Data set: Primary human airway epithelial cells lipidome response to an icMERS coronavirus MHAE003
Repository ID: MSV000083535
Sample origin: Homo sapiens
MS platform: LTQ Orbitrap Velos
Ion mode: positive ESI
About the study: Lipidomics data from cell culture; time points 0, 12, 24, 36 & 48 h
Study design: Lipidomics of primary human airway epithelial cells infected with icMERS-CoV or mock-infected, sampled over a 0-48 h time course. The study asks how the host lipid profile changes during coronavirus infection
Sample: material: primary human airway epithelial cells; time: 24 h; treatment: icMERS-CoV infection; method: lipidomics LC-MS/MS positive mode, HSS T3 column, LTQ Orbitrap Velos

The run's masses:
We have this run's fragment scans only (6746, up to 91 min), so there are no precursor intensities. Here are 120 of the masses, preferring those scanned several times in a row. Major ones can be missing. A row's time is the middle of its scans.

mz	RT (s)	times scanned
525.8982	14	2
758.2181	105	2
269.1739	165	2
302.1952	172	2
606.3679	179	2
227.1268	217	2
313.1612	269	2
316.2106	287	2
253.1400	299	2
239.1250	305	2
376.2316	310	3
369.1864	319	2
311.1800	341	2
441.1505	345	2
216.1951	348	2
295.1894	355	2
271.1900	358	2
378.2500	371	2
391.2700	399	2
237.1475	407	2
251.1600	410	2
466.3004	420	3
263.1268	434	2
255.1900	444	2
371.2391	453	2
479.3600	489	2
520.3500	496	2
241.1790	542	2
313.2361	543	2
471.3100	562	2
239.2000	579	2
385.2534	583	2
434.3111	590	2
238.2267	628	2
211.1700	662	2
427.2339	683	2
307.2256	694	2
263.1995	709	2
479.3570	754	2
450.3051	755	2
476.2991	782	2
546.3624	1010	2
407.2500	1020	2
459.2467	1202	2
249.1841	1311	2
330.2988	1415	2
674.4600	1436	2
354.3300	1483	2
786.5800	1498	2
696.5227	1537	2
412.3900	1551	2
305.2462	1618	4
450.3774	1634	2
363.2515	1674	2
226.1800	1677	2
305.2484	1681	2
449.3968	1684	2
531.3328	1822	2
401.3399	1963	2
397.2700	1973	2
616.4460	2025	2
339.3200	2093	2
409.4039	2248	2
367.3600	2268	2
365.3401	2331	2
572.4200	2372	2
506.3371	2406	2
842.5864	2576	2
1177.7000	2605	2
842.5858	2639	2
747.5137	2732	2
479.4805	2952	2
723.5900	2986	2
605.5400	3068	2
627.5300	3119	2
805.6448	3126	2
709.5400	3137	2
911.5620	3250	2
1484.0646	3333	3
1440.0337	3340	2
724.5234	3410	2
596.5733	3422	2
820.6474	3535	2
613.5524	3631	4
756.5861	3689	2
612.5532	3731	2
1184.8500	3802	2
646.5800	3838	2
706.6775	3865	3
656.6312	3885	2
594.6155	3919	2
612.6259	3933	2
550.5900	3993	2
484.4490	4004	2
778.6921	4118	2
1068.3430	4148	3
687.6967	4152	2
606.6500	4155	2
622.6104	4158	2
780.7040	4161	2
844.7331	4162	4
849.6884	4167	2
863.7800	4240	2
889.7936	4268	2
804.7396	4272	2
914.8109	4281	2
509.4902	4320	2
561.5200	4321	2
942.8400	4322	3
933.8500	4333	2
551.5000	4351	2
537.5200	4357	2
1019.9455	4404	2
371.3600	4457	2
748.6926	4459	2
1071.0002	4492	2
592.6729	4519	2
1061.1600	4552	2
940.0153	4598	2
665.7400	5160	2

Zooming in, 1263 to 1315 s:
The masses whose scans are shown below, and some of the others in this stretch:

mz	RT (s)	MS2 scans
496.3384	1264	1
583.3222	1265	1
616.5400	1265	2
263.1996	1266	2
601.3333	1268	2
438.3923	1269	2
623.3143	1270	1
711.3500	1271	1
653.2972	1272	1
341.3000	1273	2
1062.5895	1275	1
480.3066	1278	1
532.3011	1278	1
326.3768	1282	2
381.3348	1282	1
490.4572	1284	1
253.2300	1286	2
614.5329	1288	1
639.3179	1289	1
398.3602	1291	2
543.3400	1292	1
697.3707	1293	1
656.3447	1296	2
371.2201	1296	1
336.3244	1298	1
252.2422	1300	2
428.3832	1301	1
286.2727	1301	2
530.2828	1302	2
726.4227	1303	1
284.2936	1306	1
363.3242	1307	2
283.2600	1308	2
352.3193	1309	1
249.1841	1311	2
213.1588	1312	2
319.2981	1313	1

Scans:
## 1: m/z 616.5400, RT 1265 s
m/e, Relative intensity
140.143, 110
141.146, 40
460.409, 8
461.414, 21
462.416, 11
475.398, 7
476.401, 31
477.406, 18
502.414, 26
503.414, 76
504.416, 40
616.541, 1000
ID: Likely inorganic or metal-containing ion. This scan alone may not settle the call.

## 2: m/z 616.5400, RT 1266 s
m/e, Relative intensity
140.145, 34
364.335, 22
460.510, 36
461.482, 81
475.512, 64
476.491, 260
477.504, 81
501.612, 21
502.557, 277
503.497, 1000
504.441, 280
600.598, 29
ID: Likely inorganic or metal-containing ion. This scan alone may not settle the call.

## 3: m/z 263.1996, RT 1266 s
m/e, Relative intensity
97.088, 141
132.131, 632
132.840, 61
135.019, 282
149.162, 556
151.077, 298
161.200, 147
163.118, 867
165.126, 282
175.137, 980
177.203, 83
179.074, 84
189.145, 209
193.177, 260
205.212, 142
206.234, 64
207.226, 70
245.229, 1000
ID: Ion formula C17H27O2+; adduct and structure open. This scan alone may not settle the call. Much of the strong signal is not assigned to this ion.

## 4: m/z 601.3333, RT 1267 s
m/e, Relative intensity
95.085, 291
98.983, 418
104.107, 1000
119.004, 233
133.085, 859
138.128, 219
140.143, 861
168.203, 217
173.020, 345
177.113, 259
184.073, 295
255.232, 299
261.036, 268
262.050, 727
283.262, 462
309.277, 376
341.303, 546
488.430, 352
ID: Best ion formula, uncertain: C27H54O12P+. Another ion of the same compound would help confirm this.

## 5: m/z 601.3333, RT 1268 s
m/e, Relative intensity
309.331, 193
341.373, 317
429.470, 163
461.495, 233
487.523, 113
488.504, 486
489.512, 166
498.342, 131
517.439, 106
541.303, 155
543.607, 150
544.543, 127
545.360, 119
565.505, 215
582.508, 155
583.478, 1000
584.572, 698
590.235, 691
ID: Ion formula C27H54O12P+; adduct and structure open. Another ion of the same compound would help confirm this. Much of the strong signal is not assigned to this ion.

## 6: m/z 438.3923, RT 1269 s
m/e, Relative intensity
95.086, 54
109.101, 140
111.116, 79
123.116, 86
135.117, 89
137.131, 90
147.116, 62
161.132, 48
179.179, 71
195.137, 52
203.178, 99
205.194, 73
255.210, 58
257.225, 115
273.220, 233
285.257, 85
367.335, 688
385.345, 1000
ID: Likely formula C27H48O3 ([M+NH4]+, ion C27H52NO3+). Class: Steroids and steroid derivatives.
Assigned peaks: 385.345 C27H45O+ | 367.335 C27H43+ | 205.194 C15H25+ | 203.178 C15H23+ | 195.137 C12H19O2+ | 179.179 C13H23+ | 161.132 C12H17+ | 147.116 C11H15+ | 137.131 C10H17+ | 135.117 C10H15+ | 123.116 C9H15+ | 111.116 C8H15+ | 109.101 C8H13+ | 95.086 C7H11+
Possible structures for C27H48O3 [M+NH4]+ (probability): 7% Cholestane-3,5,6-triol, CC(C)CCCC(C)C1CCC2C3CC(O)C4(O)CC(O)CCC4(C)C3CCC12C | 4% 5beta-Cholestane-3beta,7alpha,25-triol, CC(CCCC(C)(C)O)C1CCC2C3C(O)CC4CC(O)CCC4(C)C3CCC12C | 4% 5beta-cholestane-3alpha,7alpha,12alpha-triol, CC(C)CCCC(C)C1CCC2C3C(O)CC4CC(O)CCC4(C)C3CC(O)C12C | 85% not listed

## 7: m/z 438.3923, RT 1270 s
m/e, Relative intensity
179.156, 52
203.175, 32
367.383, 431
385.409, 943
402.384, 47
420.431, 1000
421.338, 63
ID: Ion formula C27H52NO3+; adduct and structure open. This scan alone may not settle the call. Much of the strong signal is not assigned to this ion.

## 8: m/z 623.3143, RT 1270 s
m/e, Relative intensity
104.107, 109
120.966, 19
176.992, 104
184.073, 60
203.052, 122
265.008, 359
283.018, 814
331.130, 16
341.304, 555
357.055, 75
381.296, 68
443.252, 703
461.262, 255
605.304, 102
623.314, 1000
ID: Probably LPI 18:0, C27H53O12P, as [M+Na]+.
Assigned peaks: 623.314 precursor | 605.304 C27H51NaO11P+ | 461.262 C21H43NaO7P+ | 443.252 C21H41NaO6P+ | 381.296 C21H42NaO4+ | 357.055 C9H19NaO11P+ | 341.304 C21H41O3+ | 283.018 C6H13NaO9P+ | 265.008 C6H11NaO8P+ | 203.052 C6H12NaO6+ | 176.992 C3H7NaO5P+

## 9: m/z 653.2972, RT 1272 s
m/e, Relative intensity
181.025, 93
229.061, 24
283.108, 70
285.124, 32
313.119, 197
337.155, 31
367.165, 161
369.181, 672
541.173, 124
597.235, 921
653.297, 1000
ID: Best ion formula, uncertain: C33H51O9P2+.
Assigned peaks: 653.297 precursor | 597.235 C29H43O9P2+ | 541.173 C25H35O9P2+ | 369.181 C19H30O5P+ | 313.119 C15H22O5P+ | 283.108 C14H20O4P+ | 181.025 C5H10O5P+

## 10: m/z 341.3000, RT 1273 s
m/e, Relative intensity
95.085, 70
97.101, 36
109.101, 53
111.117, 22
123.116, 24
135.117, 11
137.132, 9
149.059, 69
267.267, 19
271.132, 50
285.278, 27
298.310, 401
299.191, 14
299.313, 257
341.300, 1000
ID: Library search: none. Formula: undetermined. Low-mass fragments fit 123.116 C9H15+, 111.117 C8H15+, 109.101 C8H13+, 97.101 C7H13+, 95.085 C7H11+.

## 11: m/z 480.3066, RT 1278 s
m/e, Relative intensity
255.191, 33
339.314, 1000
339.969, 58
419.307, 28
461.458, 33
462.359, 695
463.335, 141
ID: Probably LPE 18:1, C23H46NO7P, as [M+H]+. This scan alone may not settle the call.

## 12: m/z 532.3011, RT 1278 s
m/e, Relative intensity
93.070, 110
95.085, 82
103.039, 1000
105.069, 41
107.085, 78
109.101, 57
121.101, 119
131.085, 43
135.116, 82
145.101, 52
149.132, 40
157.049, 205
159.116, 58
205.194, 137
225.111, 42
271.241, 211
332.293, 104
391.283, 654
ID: Likely formula C26H46NO8P ([M+H]+, ion C26H47NO8P+). Class: Glycerophospholipids.
Assigned peaks: 391.283 C24H39O4+ | 332.293 C22H38NO+ | 271.241 C20H31+ | 225.111 C12H17O4+ | 205.194 C15H25+ | 159.116 C12H15+ | 157.049 C7H9O4+ | 145.101 C11H13+ | 135.116 C10H15+ | 131.085 C10H11+ | 121.101 C9H13+ | 109.101 C8H13+ | 107.085 C8H11+ | 105.069 C8H9+ | 103.039 C4H7O3+ | 95.085 C7H11+ | 93.070 C7H9+

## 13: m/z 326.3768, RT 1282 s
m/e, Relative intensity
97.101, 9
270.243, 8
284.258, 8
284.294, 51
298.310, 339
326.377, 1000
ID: Best ion formula, uncertain: C22H48N+. This scan alone may not settle the call.

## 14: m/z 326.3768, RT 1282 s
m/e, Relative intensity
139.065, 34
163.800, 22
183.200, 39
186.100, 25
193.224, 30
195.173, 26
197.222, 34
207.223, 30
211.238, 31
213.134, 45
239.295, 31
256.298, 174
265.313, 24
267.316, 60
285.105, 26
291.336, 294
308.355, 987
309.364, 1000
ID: Best ion formula, uncertain: C22H48N+. Much of the strong signal is not assigned to this ion.

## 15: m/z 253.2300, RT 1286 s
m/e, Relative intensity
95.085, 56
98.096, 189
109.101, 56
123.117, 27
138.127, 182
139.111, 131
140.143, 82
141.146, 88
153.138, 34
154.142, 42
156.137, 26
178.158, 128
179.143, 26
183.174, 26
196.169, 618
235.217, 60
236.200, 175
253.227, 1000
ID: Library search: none. Formula: undetermined.

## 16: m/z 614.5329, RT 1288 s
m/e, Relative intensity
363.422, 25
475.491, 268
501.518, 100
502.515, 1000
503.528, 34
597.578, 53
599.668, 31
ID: Likely inorganic or metal-containing ion. This scan alone may not settle the call.

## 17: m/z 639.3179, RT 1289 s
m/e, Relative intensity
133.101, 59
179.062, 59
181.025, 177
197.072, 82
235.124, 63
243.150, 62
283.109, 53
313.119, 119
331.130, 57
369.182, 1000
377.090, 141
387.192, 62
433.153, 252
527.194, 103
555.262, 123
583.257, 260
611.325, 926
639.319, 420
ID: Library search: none. Tentative formulas, best first: C33H53O8P2+, score 0.63. If right, neutral C33H52O8P2, [M+H]+. Assuming C33H53O8P2+: peaks explained: 611.325 C32H53O7P2+, 583.257 C29H45O8P2+, 555.262 C28H45O7P2+, 527.194 C25H37O8P2+, 433.153 C19H31O7P2+, 377.090 C15H23O7P2+, 369.182 C19H30O5P+, 313.119 C15H22O5P+, 283.109 C14H20O4P+, 181.025 C5H10O5P+, 133.101 C10H13+. Precursor loses CO to 611.325, C4H8 to 583.257.

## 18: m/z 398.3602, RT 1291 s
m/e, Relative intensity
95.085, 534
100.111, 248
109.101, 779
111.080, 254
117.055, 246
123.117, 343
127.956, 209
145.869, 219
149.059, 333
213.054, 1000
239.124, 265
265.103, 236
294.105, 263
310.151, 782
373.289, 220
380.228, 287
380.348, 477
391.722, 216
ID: Best ion formula, uncertain: C24H48NO3+.

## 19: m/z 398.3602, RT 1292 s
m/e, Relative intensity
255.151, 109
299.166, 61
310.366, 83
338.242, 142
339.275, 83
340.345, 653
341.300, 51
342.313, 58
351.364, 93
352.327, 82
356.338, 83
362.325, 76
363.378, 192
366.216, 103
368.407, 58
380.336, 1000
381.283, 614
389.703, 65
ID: Best ion formula, uncertain: C24H48NO3+. This scan alone may not settle the call. Much of the strong signal is not assigned to this ion.

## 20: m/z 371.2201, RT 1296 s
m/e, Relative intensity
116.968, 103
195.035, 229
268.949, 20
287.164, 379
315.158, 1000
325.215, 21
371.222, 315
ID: Best ion formula, uncertain: C23H31O4+.
Assigned peaks: 371.222 precursor | 315.158 C19H23O4+ | 287.164 C18H23O3+

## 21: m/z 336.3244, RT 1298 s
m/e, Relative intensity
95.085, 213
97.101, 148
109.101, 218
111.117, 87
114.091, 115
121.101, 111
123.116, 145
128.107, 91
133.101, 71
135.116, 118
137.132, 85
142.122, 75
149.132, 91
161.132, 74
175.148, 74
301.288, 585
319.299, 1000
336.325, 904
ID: Ion formula C22H42NO+; adduct and structure open.
Assigned peaks: 336.325 precursor | 319.299 C22H39O+ | 301.288 C22H37+ | 175.148 C13H19+ | 161.132 C12H17+ | 149.132 C11H17+ | 142.122 C8H16NO+ | 137.132 C10H17+ | 135.116 C10H15+ | 133.101 C10H13+ | 128.107 C7H14NO+ | 123.116 C9H15+ | 121.101 C9H13+ | 114.091 C6H12NO+ | 111.117 C8H15+ | 109.101 C8H13+ | 97.101 C7H13+ | 95.085 C7H11+

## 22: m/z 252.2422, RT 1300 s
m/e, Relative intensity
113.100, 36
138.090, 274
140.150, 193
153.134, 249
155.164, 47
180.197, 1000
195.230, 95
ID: Ion formula C15H30N3+; adduct and structure open. This scan alone may not settle the call. Much of the strong signal is not assigned to this ion.

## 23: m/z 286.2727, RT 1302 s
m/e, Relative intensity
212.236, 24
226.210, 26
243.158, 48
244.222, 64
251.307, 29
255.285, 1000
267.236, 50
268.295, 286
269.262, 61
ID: Best ion formula, uncertain: C17H36NO2+. Much of the strong signal is not assigned to this ion.

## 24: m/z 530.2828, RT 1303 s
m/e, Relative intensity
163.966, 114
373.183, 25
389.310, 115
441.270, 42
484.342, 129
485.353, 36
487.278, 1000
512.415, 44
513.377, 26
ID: Likely formula C24H46NO8P ([M+Na]+, ion C24H46NNaO8P+). Class: Glycerophospholipids. This scan alone may not settle the call.
Assigned peaks: 487.278 C23H45NaO7P+
Possible structures for C24H46NO8P [M+Na]+ (probability): 6% CCCCCCCCC=CCCCCCCCC(=O)OCC(COP(=O)(O)OCCN)OC=O (in silico) | 4% CCCCCCCCC=CCCCCCCCC(=O)OC(COC=O)COP(=O)(O)OCCN (in silico) | 90% not listed

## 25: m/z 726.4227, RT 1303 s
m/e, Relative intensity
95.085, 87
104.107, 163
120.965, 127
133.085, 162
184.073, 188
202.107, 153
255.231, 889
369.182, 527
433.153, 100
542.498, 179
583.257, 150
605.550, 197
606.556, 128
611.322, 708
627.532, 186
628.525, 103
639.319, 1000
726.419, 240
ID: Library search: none. Tentative formulas, best first: C34H64NO15+, score 0.56. Assuming C34H64NO15+: fragments: 639.319 C29H51O15+, 611.322 C28H51O14+, 583.257 C25H43O15+, 433.153 C15H29O14+, 369.182 C26H25O2+, 255.231 C16H31O2+, 202.107 C9H16NO4+, 133.085 C6H13O3+, 95.085 C7H11+.

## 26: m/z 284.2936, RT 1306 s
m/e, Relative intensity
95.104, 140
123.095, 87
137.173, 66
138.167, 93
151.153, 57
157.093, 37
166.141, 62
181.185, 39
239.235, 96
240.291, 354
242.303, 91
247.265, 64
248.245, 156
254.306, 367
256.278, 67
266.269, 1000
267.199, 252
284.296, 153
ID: Best ion formula, uncertain: C18H38NO+. Much of the strong signal is not assigned to this ion.

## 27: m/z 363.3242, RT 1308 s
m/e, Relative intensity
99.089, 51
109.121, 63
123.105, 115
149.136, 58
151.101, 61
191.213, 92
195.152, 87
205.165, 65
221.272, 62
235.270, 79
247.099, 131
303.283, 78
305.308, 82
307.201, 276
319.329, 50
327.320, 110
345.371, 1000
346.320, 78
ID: Best ion formula, uncertain: C24H43O2+. This scan alone may not settle the call. Much of the strong signal is not assigned to this ion.

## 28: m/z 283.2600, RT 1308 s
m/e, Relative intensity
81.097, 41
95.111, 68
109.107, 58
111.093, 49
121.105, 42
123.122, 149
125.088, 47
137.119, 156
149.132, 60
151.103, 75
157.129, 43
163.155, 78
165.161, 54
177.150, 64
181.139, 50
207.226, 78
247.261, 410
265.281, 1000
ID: Ion formula C18H35O2+; adduct and structure open. This scan alone may not settle the call. Much of the strong signal is not assigned to this ion.

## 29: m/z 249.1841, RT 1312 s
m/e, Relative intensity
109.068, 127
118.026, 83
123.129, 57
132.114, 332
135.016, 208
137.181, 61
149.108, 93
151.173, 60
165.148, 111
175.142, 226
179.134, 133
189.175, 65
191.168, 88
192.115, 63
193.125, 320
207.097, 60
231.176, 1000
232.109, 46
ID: Best ion formula, uncertain: C16H25O2+. This scan alone may not settle the call.

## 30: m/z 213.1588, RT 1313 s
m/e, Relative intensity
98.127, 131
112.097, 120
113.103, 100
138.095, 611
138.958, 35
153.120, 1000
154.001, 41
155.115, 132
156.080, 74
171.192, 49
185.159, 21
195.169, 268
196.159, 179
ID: Ion formula C11H21N2O2+; adduct and structure open. This scan alone may not settle the call. Much of the strong signal is not assigned to this ion.

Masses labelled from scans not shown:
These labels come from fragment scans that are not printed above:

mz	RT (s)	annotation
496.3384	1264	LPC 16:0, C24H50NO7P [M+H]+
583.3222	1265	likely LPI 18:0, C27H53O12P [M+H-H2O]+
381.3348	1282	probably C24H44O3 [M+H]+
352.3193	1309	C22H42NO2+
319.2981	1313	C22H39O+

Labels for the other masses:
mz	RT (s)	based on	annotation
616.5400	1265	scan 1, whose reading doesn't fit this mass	unknown
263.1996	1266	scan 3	probably C17H27O2+ (the spectrum may be mixed)
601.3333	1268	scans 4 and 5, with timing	probably [M+H]+ of the molecule that gives 623.3143 (likely LPI 18:0)
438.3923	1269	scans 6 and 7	probably C27H48O3 [M+NH4]+
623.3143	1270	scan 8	likely LPI 18:0, C27H53O12P [M+Na]+
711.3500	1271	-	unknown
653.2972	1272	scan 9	tentatively C33H51O9P2+
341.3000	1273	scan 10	unknown
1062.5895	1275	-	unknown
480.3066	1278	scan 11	likely LPE 18:1, C23H46NO7P [M+H]+
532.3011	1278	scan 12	probably C26H46NO8P [M+H]+
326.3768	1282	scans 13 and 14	tentatively C22H48N+
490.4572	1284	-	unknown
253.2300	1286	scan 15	unknown
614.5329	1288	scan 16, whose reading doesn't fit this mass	unknown
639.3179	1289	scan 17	unknown
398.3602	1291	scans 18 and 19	tentatively C24H48NO3+
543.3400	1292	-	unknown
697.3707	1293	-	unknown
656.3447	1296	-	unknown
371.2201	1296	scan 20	tentatively C23H31O4+
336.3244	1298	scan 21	C22H42NO+
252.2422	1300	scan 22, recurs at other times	probably C15H30N3+ (the spectrum may be mixed) (perhaps background, or a peak's tail)
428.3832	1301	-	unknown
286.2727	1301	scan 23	tentatively C17H36NO2+ (the spectrum may be mixed)
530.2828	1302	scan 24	probably C24H46NO8P [M+Na]+
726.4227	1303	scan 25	unknown
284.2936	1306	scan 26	tentatively C18H38NO+ (the spectrum may be mixed)
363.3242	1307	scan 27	tentatively C24H43O2+ (the spectrum may be mixed)
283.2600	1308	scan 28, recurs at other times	probably C18H35O2+ (the spectrum may be mixed) (perhaps background, or a peak's tail)
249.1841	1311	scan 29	tentatively C16H25O2+
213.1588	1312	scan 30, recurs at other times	probably C11H21N2O2+ (the spectrum may be mixed) (perhaps background, or a peak's tail)

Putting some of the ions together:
- At 1270 s, 2 masses probably come from one molecule, likely LPI 18:0 (C27H53O12P): 623.3143 [M+Na]+ and 601.3333 [M+H]+.